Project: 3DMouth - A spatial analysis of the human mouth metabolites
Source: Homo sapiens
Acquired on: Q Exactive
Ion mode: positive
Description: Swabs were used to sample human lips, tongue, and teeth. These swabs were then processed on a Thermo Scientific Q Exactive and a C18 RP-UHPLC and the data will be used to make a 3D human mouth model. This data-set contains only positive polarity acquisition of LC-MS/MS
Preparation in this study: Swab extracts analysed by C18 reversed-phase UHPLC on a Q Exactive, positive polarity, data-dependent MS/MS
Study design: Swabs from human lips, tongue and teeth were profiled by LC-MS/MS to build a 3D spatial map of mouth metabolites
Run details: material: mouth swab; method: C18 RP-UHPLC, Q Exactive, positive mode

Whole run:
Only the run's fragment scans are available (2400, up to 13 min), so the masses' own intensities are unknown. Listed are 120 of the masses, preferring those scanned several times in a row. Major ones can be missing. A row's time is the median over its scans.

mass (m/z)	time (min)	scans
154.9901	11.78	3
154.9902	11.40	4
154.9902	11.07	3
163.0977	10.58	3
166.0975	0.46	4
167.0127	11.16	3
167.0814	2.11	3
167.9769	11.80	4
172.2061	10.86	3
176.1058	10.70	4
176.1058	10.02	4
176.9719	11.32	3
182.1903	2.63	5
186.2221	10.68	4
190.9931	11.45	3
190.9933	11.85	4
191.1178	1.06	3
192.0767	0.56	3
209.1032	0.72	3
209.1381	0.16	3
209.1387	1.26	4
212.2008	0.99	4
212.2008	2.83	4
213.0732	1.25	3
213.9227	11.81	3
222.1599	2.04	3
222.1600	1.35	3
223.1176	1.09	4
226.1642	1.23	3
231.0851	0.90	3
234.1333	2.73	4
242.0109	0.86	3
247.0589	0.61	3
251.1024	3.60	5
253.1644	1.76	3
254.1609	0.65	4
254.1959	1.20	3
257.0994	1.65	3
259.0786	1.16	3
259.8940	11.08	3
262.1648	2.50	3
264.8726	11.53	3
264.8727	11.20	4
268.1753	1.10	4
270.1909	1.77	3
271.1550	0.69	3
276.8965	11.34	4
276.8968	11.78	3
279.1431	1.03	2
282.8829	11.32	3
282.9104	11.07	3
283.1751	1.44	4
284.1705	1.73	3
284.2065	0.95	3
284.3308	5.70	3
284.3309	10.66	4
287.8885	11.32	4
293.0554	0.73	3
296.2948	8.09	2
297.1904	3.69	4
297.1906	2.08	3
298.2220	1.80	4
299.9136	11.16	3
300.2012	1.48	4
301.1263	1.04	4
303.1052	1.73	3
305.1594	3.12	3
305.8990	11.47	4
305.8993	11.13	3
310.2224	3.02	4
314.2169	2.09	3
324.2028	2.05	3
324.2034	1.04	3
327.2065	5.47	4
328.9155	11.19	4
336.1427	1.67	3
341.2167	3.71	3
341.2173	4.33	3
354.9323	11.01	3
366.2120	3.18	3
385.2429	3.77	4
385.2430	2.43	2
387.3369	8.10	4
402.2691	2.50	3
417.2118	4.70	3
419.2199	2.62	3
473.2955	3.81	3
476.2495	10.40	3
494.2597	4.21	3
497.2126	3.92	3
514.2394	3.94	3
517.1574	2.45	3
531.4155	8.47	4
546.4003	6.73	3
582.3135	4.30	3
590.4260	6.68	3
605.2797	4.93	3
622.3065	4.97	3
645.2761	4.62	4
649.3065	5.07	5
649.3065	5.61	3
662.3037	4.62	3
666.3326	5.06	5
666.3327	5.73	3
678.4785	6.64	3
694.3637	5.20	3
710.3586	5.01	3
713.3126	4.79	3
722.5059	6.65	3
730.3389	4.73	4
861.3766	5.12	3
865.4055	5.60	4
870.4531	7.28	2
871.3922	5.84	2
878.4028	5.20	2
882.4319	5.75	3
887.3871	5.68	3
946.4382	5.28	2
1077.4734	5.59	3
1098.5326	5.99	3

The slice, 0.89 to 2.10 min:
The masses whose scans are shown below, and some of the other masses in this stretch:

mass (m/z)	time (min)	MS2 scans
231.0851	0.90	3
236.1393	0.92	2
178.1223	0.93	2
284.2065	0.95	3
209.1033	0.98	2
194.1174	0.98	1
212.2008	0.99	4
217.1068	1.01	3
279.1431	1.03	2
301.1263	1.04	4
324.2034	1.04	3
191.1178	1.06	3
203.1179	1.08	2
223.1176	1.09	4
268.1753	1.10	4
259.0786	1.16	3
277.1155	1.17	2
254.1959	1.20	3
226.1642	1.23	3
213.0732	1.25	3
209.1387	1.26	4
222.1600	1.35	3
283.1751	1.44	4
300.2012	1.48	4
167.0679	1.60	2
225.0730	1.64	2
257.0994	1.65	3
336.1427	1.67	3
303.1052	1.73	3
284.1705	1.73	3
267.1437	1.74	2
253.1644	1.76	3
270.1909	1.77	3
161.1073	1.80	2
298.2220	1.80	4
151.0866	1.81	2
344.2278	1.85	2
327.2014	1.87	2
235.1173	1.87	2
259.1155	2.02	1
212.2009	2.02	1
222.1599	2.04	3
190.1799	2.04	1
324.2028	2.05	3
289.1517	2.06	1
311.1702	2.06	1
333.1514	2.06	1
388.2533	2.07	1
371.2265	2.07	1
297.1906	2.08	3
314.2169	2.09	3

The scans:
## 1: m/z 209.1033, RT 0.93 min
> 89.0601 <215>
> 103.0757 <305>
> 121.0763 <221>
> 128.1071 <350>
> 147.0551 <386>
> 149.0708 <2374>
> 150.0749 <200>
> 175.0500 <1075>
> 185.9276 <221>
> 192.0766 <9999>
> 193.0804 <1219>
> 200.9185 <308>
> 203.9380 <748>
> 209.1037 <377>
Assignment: Composition C9H13N4O2+; not identified further. Confidence 1.00.
Ranked candidates: 0.19 [3-(carbamoylamino)-4-methylphenyl]urea, Cc1ccc(NC(N)=O)cc1NC(N)=O as [M+H]+; 0.06 [3-(carbamoylamino)-2-methylphenyl]urea, Cc1c(NC(N)=O)cccc1NC(N)=O as [M+H]+; 0.05 (3-isocyanato-4-methylphenyl)urea, Cc1ccc(NC(N)=O)cc1N=C=O as [M+NH4]+; 0.70 something else
Peak assignments: 149.0708 C8H9N2O+; 192.0766 C9H10N3O2+; 209.1037 precursor

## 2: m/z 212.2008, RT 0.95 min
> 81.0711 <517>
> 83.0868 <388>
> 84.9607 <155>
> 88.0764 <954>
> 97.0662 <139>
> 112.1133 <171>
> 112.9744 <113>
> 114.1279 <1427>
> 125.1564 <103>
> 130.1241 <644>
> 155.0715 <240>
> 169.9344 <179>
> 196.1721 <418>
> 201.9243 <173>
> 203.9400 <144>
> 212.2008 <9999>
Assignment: C13H26NO+; most likely C13H25NO as [M+H]+. No structure assigned. Confidence 0.94.
Ranked candidates for C13H25NO [M+H]+: 0.14 N-cyclohexyl-N,4-dimethylpentanamide, CC(C)CCC(=O)N(C)C1CCCCC1; 0.86 something else
Peak assignments: 81.0711 C6H9+; 83.0868 C6H11+; 88.0764 C4H10NO+; 97.0662 C6H9O+; 112.1133 C7H14N+; 114.1279 C7H16N+; 130.1241 C7H16NO+; 196.1721 C12H22NO+; 212.2008 precursor

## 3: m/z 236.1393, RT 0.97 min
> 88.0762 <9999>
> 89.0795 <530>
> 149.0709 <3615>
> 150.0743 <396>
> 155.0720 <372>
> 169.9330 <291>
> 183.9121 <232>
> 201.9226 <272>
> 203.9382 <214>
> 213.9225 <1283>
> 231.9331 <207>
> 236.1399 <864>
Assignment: C12H18N3O2+; most likely C12H17N3O2 as [M+H]+. No structure assigned. Confidence 0.96.
Ranked candidates for C12H17N3O2 [M+H]+: 0.23 N-(3-amino-4-methylphenyl)morpholine-4-carboxamide, Cc1ccc(NC(=O)N2CCOCC2)cc1N; 0.05 N-(5-amino-2-methylphenyl)morpholine-4-carboxamide, Cc1ccc(N)cc1NC(=O)N1CCOCC1; 0.72 something else
Peak assignments: 88.0762 C4H10NO+; 149.0709 C8H9N2O+; 236.1399 precursor

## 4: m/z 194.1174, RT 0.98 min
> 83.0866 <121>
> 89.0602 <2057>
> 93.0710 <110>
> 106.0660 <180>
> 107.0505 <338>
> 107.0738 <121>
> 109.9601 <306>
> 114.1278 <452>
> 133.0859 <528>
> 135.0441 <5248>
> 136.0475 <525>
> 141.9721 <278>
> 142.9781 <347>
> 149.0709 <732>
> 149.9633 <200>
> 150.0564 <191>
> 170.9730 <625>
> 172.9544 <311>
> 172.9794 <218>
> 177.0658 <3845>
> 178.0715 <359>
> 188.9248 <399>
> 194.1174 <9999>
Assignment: Composition C11H16NO2+; not identified further. Confidence 0.98.
Peak assignments: 107.0505 C7H7O+; 135.0441 C8H7O2+; 194.1174 precursor

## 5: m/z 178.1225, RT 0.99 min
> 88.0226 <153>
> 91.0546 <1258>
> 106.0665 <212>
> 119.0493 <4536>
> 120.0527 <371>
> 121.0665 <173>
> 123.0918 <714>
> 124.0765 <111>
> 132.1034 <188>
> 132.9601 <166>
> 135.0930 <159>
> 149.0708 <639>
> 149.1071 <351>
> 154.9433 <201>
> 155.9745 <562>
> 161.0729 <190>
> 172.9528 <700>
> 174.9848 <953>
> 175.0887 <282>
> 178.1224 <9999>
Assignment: Composition C11H16NO+; not identified further. Confidence 1.00.
Peak assignments: 91.0546 C7H7+; 106.0665 C7H8N+; 119.0493 C8H7O+; 178.1224 precursor

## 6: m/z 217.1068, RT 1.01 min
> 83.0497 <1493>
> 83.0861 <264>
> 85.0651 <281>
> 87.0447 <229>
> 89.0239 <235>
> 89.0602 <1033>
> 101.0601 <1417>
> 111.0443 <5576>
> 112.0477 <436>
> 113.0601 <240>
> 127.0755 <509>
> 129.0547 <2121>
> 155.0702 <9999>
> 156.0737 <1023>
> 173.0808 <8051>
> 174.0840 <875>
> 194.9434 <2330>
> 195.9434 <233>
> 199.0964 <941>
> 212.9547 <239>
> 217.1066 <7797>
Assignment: Composition C10H17O5+; not identified further. Confidence 0.93.
Peak assignments: 83.0497 C5H7O+; 89.0602 C4H9O2+; 101.0601 C5H9O2+; 111.0443 C6H7O2+; 127.0755 C7H11O2+; 129.0547 C6H9O3+; 199.0964 C10H15O4+; 217.1066 precursor

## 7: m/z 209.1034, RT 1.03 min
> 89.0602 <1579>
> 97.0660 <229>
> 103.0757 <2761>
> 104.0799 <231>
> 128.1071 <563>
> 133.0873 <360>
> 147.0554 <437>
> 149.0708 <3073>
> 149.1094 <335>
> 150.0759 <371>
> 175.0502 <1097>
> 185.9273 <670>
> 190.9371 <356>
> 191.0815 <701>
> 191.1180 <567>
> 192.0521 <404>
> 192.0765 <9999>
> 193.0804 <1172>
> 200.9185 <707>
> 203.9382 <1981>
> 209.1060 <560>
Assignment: Composition C9H13N4O2+; not identified further. Confidence 1.00.
Ranked candidates: 0.19 [3-(carbamoylamino)-4-methylphenyl]urea, Cc1ccc(NC(N)=O)cc1NC(N)=O as [M+H]+; 0.06 [3-(carbamoylamino)-2-methylphenyl]urea, Cc1c(NC(N)=O)cccc1NC(N)=O as [M+H]+; 0.05 (3-isocyanato-4-methylphenyl)urea, Cc1ccc(NC(N)=O)cc1N=C=O as [M+NH4]+; 0.70 something else
Peak assignments: 103.0757 C5H11O2+; 147.0554 C8H7N2O+; 149.0708 C8H9N2O+; 192.0765 C9H10N3O2+; 209.1060 precursor

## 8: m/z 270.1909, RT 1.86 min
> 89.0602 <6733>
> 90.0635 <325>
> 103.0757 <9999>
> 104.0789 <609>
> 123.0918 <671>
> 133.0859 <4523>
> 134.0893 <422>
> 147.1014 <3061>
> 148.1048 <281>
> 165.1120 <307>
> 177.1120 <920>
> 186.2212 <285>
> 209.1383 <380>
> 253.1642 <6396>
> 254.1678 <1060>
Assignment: C11H24O6, seen as [M+NH4]+; assigned to 2,5,8,11,14-Pentaoxahexadecan-16-ol, COCCOCCOCCOCCOCCO. Confidence 0.95. Likely class: Organooxygen compounds.
Ranked candidates for C11H24O6 [M+NH4]+: 0.95 2,5,8,11,14-Pentaoxahexadecan-16-ol, COCCOCCOCCOCCOCCO; 0.05 something else
Peak assignments: 89.0602 C4H9O2+; 103.0757 C5H11O2+ (*CCOCCOC); 147.1014 C7H15O3+ (*CCOCCOCCOC); 177.1120 C8H17O4+; 253.1642 C11H25O6+

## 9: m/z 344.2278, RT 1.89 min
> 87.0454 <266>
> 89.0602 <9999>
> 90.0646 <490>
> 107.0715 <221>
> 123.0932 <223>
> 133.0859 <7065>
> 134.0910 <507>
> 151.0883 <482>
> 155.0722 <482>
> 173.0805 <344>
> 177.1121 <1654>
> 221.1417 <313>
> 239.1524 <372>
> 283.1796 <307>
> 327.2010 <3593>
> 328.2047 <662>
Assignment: C14H30O8, seen as [M+NH4]+; assigned to heptaethylene glycol, OCCOCCOCCOCCOCCOCCOCCO. Confidence 0.96. Likely class: Organooxygen compounds.
Ranked candidates for C14H30O8 [M+NH4]+: 0.96 heptaethylene glycol, OCCOCCOCCOCCOCCOCCOCCO; 0.04 something else
Peak assignments: 89.0602 C4H9O2+ (*CCOCCO); 177.1121 C8H17O4+ (*CCOCCOCCOCCO); 327.2010 C14H31O8+

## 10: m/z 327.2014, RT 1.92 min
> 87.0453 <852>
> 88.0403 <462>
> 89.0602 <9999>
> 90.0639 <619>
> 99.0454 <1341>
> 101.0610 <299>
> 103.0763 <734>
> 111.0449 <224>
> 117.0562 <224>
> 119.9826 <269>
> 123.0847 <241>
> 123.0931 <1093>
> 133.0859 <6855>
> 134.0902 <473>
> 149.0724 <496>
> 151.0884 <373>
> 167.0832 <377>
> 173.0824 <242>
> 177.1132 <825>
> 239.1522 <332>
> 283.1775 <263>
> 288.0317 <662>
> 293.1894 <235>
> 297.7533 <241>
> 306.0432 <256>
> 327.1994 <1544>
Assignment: Appears at about the same time as scan 9, and the two masses fit one molecule, C14H30O8, as [M+NH4]+ there and [M+H]+ here. So this ion is probably C14H31O8+.
Peak assignments: 87.0453 C4H7O2+; 89.0602 C4H9O2+; 99.0454 C5H7O2+; 103.0763 C5H11O2+; 177.1132 C8H17O4+; 327.1994 precursor

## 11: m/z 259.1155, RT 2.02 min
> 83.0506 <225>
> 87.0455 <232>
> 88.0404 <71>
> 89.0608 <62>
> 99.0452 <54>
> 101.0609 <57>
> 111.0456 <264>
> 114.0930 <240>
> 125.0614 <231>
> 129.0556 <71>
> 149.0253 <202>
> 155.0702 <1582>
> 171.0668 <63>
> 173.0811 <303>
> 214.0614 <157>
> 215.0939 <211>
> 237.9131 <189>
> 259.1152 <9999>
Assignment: C10H20NaO6+; most likely C10H20O6 as [M+Na]+. No structure assigned. This ion alone may not settle the call. Confidence 0.92.
Peak assignments: 83.0506 C5H7O+; 87.0455 C4H7O2+; 111.0456 C6H7O2+; 125.0614 C7H9O2+; 129.0556 C6H9O3+; 171.0668 C8H11O4+; 259.1152 precursor

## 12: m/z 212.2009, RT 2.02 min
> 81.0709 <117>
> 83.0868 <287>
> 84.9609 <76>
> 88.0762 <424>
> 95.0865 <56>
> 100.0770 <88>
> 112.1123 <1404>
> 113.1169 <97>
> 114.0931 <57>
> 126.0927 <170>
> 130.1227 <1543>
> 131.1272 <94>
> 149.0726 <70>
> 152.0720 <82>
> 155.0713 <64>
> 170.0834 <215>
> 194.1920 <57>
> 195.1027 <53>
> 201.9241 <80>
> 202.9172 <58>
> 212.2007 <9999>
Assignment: C13H26NO+; most likely C13H25NO as [M+H]+. No structure assigned. Confidence 0.94.
Ranked candidates for C13H25NO [M+H]+: 0.09 N-cyclohexyl-N-methylcyclohexanamine oxide, C[N+]([O-])(C1CCCCC1)C1CCCCC1 (in silico); 0.07 2-[cyclohexyl(methyl)amino]cyclohexan-1-ol, CN(C1CCCCC1)C1CCCCC1O; 0.84 something else
Peak assignments: 81.0709 C6H9+; 83.0868 C6H11+; 88.0762 C4H10NO+; 100.0770 C5H10NO+; 112.1123 C7H14N+; 126.0927 C7H12NO+; 130.1227 C7H16NO+; 212.2007 precursor

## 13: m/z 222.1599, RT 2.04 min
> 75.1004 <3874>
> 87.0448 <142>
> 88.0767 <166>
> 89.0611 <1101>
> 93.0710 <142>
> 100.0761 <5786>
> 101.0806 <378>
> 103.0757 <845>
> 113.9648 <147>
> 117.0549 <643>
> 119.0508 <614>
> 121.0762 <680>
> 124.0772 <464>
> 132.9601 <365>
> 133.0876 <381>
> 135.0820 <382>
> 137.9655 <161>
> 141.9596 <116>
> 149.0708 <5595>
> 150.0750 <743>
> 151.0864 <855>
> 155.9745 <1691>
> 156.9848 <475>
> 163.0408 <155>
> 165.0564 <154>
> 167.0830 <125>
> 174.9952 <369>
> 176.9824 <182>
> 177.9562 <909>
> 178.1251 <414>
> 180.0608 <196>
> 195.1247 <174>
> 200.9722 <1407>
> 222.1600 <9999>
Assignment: C12H20N3O+; most likely C12H19N3O as [M+H]+. No structure assigned. Confidence 0.97. Likely class: Benzene and substituted derivatives.
Ranked candidates for C12H19N3O [M+H]+: 0.12 3-(3-amino-4-methylphenyl)-1,1-diethylurea, CCN(CC)C(=O)Nc1ccc(C)c(N)c1; 0.11 3-(3-amino-2-methylphenyl)-1,1-diethylurea, CCN(CC)C(=O)Nc1cccc(N)c1C; 0.08 3-(5-amino-2-methylphenyl)-1,1-diethylurea, CCN(CC)C(=O)Nc1cc(N)ccc1C; 0.69 something else
Peak assignments: 100.0761 C5H10NO+; 119.0508 C8H7O+; 121.0762 C7H9N2+; 124.0772 C7H10NO+; 135.0820 C9H11O+; 149.0708 C8H9N2O+; 151.0864 C8H11N2O+; 178.1251 C11H16NO+; 222.1600 precursor

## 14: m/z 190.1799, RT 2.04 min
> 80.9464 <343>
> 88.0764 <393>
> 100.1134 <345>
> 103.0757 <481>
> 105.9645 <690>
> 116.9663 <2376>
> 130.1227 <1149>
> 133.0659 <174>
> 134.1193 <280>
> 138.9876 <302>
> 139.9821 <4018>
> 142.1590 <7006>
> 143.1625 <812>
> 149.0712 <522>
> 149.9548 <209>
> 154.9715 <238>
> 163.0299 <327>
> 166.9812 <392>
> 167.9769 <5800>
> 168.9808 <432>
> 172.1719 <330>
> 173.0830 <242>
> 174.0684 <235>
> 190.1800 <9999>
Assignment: C10H24NO2+; most likely C10H23NO2 as [M+H]+. No structure assigned.

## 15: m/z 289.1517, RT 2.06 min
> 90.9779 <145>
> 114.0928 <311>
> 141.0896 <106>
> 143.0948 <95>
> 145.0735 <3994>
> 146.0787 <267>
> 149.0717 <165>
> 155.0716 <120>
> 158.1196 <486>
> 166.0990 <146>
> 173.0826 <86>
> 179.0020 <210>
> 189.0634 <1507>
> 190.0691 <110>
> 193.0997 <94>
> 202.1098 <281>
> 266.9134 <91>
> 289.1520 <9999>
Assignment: Best ion formula, uncertain: C14H22N2NaO3+. Confidence 0.69.
Peak assignments: 114.0928 C6H12NO+; 145.0735 C7H10N2Na+; 149.0717 C8H9N2O+; 158.1196 C8H16NO2+; 189.0634 C8H10N2NaO2+; 289.1520 precursor

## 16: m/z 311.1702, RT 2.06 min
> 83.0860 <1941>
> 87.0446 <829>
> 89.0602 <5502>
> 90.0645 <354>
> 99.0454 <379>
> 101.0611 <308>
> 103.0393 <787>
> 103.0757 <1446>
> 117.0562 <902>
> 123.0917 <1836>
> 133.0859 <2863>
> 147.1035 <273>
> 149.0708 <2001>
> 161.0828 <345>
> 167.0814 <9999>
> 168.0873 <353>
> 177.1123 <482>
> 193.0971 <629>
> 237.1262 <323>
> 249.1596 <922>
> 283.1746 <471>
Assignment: Best ion formula, uncertain: C13H27O8+. Much of the strong signal is not assigned to this ion.

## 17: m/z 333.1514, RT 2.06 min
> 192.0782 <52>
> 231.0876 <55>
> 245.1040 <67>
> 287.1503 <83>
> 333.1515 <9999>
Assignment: C13H26NaO8+; most likely C13H26O8 as [M+Na]+. No structure assigned. A better scan would help confirm this. Confidence 0.74.
Peak assignments: 231.0876 C10H15O6+; 245.1040 C11H17O6+; 287.1503 C12H24NaO6+; 333.1515 precursor

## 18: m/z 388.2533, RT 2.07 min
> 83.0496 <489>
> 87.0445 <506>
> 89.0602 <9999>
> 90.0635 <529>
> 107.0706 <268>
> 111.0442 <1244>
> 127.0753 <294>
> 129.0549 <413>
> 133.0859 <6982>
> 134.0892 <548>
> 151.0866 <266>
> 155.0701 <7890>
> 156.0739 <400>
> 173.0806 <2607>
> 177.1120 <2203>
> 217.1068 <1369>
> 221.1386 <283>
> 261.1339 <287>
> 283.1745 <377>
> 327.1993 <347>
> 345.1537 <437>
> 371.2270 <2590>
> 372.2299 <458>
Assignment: Tentatively Octaethylene glycol, OCCOCCOCCOCCOCCOCCOCCOCCO (C16H34O9, [M+NH4]+). Confidence 0.54. Likely class: Organooxygen compounds.
Ranked candidates for C16H34O9 [M+NH4]+: 0.54 Octaethylene glycol, OCCOCCOCCOCCOCCOCCOCCOCCO; 0.46 something else
Peak assignments: 83.0496 C5H7O+; 87.0445 C4H7O2+; 89.0602 C4H9O2+; 111.0442 C6H7O2+; 129.0549 C6H9O3+; 177.1120 C8H17O4+; 371.2270 C16H35O9+

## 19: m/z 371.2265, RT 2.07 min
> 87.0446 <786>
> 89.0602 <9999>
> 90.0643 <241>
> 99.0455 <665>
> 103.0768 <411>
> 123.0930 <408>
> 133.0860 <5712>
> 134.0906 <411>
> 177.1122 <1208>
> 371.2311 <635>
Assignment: Comes out with scan 18, and together they fit one molecule, C16H34O9, as [M+NH4]+ there and [M+H]+ here. C16H34O9, seen as [M+H]+; assigned to Octaethylene glycol, OCCOCCOCCOCCOCCOCCOCCOCCO. Confidence 0.91. Likely class: Organooxygen compounds.
Ranked candidates for C16H34O9 [M+H]+: 0.91 Octaethylene glycol, OCCOCCOCCOCCOCCOCCOCCOCCO; 0.09 something else
Peak assignments: 87.0446 C4H7O2+; 89.0602 C4H9O2+ (*CCOCCO); 99.0455 C5H7O2+; 103.0768 C5H11O2+; 177.1122 C8H17O4+ (*CCOCCOCCOCCO); 371.2311 precursor

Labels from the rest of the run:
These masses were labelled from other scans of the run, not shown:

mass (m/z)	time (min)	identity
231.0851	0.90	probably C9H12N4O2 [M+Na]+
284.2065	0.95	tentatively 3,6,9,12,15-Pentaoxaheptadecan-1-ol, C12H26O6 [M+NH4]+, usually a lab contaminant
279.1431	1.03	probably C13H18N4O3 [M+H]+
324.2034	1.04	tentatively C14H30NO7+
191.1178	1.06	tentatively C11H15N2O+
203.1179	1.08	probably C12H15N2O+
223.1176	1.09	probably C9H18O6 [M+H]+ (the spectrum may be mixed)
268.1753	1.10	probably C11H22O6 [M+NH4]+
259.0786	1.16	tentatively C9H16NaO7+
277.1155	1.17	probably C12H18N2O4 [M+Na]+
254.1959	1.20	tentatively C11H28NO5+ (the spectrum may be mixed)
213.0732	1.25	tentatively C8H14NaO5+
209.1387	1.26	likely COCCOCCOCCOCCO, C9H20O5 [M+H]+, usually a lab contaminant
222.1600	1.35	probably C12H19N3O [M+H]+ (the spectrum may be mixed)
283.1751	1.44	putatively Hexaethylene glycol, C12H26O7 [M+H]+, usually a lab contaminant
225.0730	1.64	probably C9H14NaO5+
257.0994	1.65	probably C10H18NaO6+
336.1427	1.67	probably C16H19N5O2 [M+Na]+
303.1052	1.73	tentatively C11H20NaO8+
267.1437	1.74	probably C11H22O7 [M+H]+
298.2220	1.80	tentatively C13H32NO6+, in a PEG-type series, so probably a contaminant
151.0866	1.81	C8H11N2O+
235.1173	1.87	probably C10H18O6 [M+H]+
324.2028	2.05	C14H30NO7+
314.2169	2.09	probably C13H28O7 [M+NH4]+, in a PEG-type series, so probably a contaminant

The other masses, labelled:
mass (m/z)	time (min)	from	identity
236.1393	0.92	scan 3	probably C12H17N3O2 [M+H]+
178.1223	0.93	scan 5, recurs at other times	C11H16NO+ (perhaps background, or a peak's tail)
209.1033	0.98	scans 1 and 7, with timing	probably [M+H]+ of the molecule that gives 231.0851 (C9H12N4O2)
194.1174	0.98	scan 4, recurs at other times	C11H16NO2+ (perhaps background, or a peak's tail)
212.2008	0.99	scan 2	probably C13H25NO [M+H]+
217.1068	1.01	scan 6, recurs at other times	C10H17O5+ (perhaps background, or a peak's tail)
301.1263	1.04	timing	probably [M+Na]+ of the molecule that gives 279.1431 (C13H18N4O3)
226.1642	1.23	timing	probably [M+NH4]+ of the molecule that gives 209.1387 (likely COCCOCCOCCOCCO), usually a lab contaminant
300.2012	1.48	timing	probably [M+NH4]+ of the molecule that gives 283.1751 (putatively Hexaethylene glycol), usually a lab contaminant
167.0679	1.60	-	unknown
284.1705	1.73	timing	probably [M+NH4]+ of the molecule that gives 267.1437 (C11H22O7)
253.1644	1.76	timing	probably [M+H]+ of the molecule that gives 270.1909 (2,5,8,11,14-Pentaoxahexadecan-16-ol), usually a lab contaminant
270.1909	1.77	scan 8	2,5,8,11,14-Pentaoxahexadecan-16-ol, C11H24O6 [M+NH4]+, usually a lab contaminant
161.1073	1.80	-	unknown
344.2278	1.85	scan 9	heptaethylene glycol, C14H30O8 [M+NH4]+, usually a lab contaminant
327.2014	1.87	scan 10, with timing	probably [M+H]+ of the molecule that gives 344.2278 (heptaethylene glycol), usually a lab contaminant
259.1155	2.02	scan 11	probably C10H20O6 [M+Na]+
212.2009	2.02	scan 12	probably C13H25NO [M+H]+
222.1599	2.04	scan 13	probably C12H19N3O [M+H]+
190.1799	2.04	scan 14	probably C10H23NO2 [M+H]+
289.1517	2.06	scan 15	tentatively C14H22N2NaO3+
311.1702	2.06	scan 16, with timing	probably [M+H]+ of the molecule that gives 333.1514 (C13H26O8)
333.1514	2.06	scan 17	probably C13H26O8 [M+Na]+
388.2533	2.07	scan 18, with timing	probably [M+NH4]+ of the molecule that gives 371.2265 (Octaethylene glycol), usually a lab contaminant
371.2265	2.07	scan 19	Octaethylene glycol, C16H34O9 [M+H]+, usually a lab contaminant
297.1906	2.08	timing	probably [M+H]+ of the molecule that gives 314.2169 (C13H28O7), in a PEG-type series, so probably a contaminant

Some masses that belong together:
- At 0.90 min, 2 masses probably come from one molecule, C9H12N4O2: 231.0851 [M+Na]+ and 209.1033 [M+H]+.
- At 1.03 min, 2 masses probably come from one molecule, C13H18N4O3: 279.1431 [M+H]+ and 301.1263 [M+Na]+.
- At 1.26 min, 2 masses probably come from one molecule, likely COCCOCCOCCOCCO (C9H20O5), usually a lab contaminant: 209.1387 [M+H]+ and 226.1642 [M+NH4]+.
- At 1.44 min, 2 masses probably come from one molecule, putatively Hexaethylene glycol (C12H26O7), usually a lab contaminant: 283.1751 [M+H]+ and 300.2012 [M+NH4]+.
- At 1.74 min, 2 masses probably come from one molecule, C11H22O7: 267.1437 [M+H]+ and 284.1705 [M+NH4]+.
- At 1.77 min, 2 masses probably come from one molecule, 2,5,8,11,14-Pentaoxahexadecan-16-ol (C11H24O6), usually a lab contaminant: 270.1909 [M+NH4]+ and 253.1644 [M+H]+.
- At 1.85 min, 2 masses probably come from one molecule, heptaethylene glycol (C14H30O8), usually a lab contaminant: 344.2278 [M+NH4]+ and 327.2014 [M+H]+.
- At 2.06 min, 2 masses probably come from one molecule, C13H26O8: 333.1514 [M+Na]+ and 311.1702 [M+H]+.
- At 2.07 min, 2 masses probably come from one molecule, Octaethylene glycol (C16H34O9), usually a lab contaminant: 371.2265 [M+H]+ and 388.2533 [M+NH4]+.
- At 2.09 min, 2 masses probably come from one molecule, C13H28O7, in a PEG-type series, so probably a contaminant: 314.2169 [M+NH4]+ and 297.1906 [M+H]+.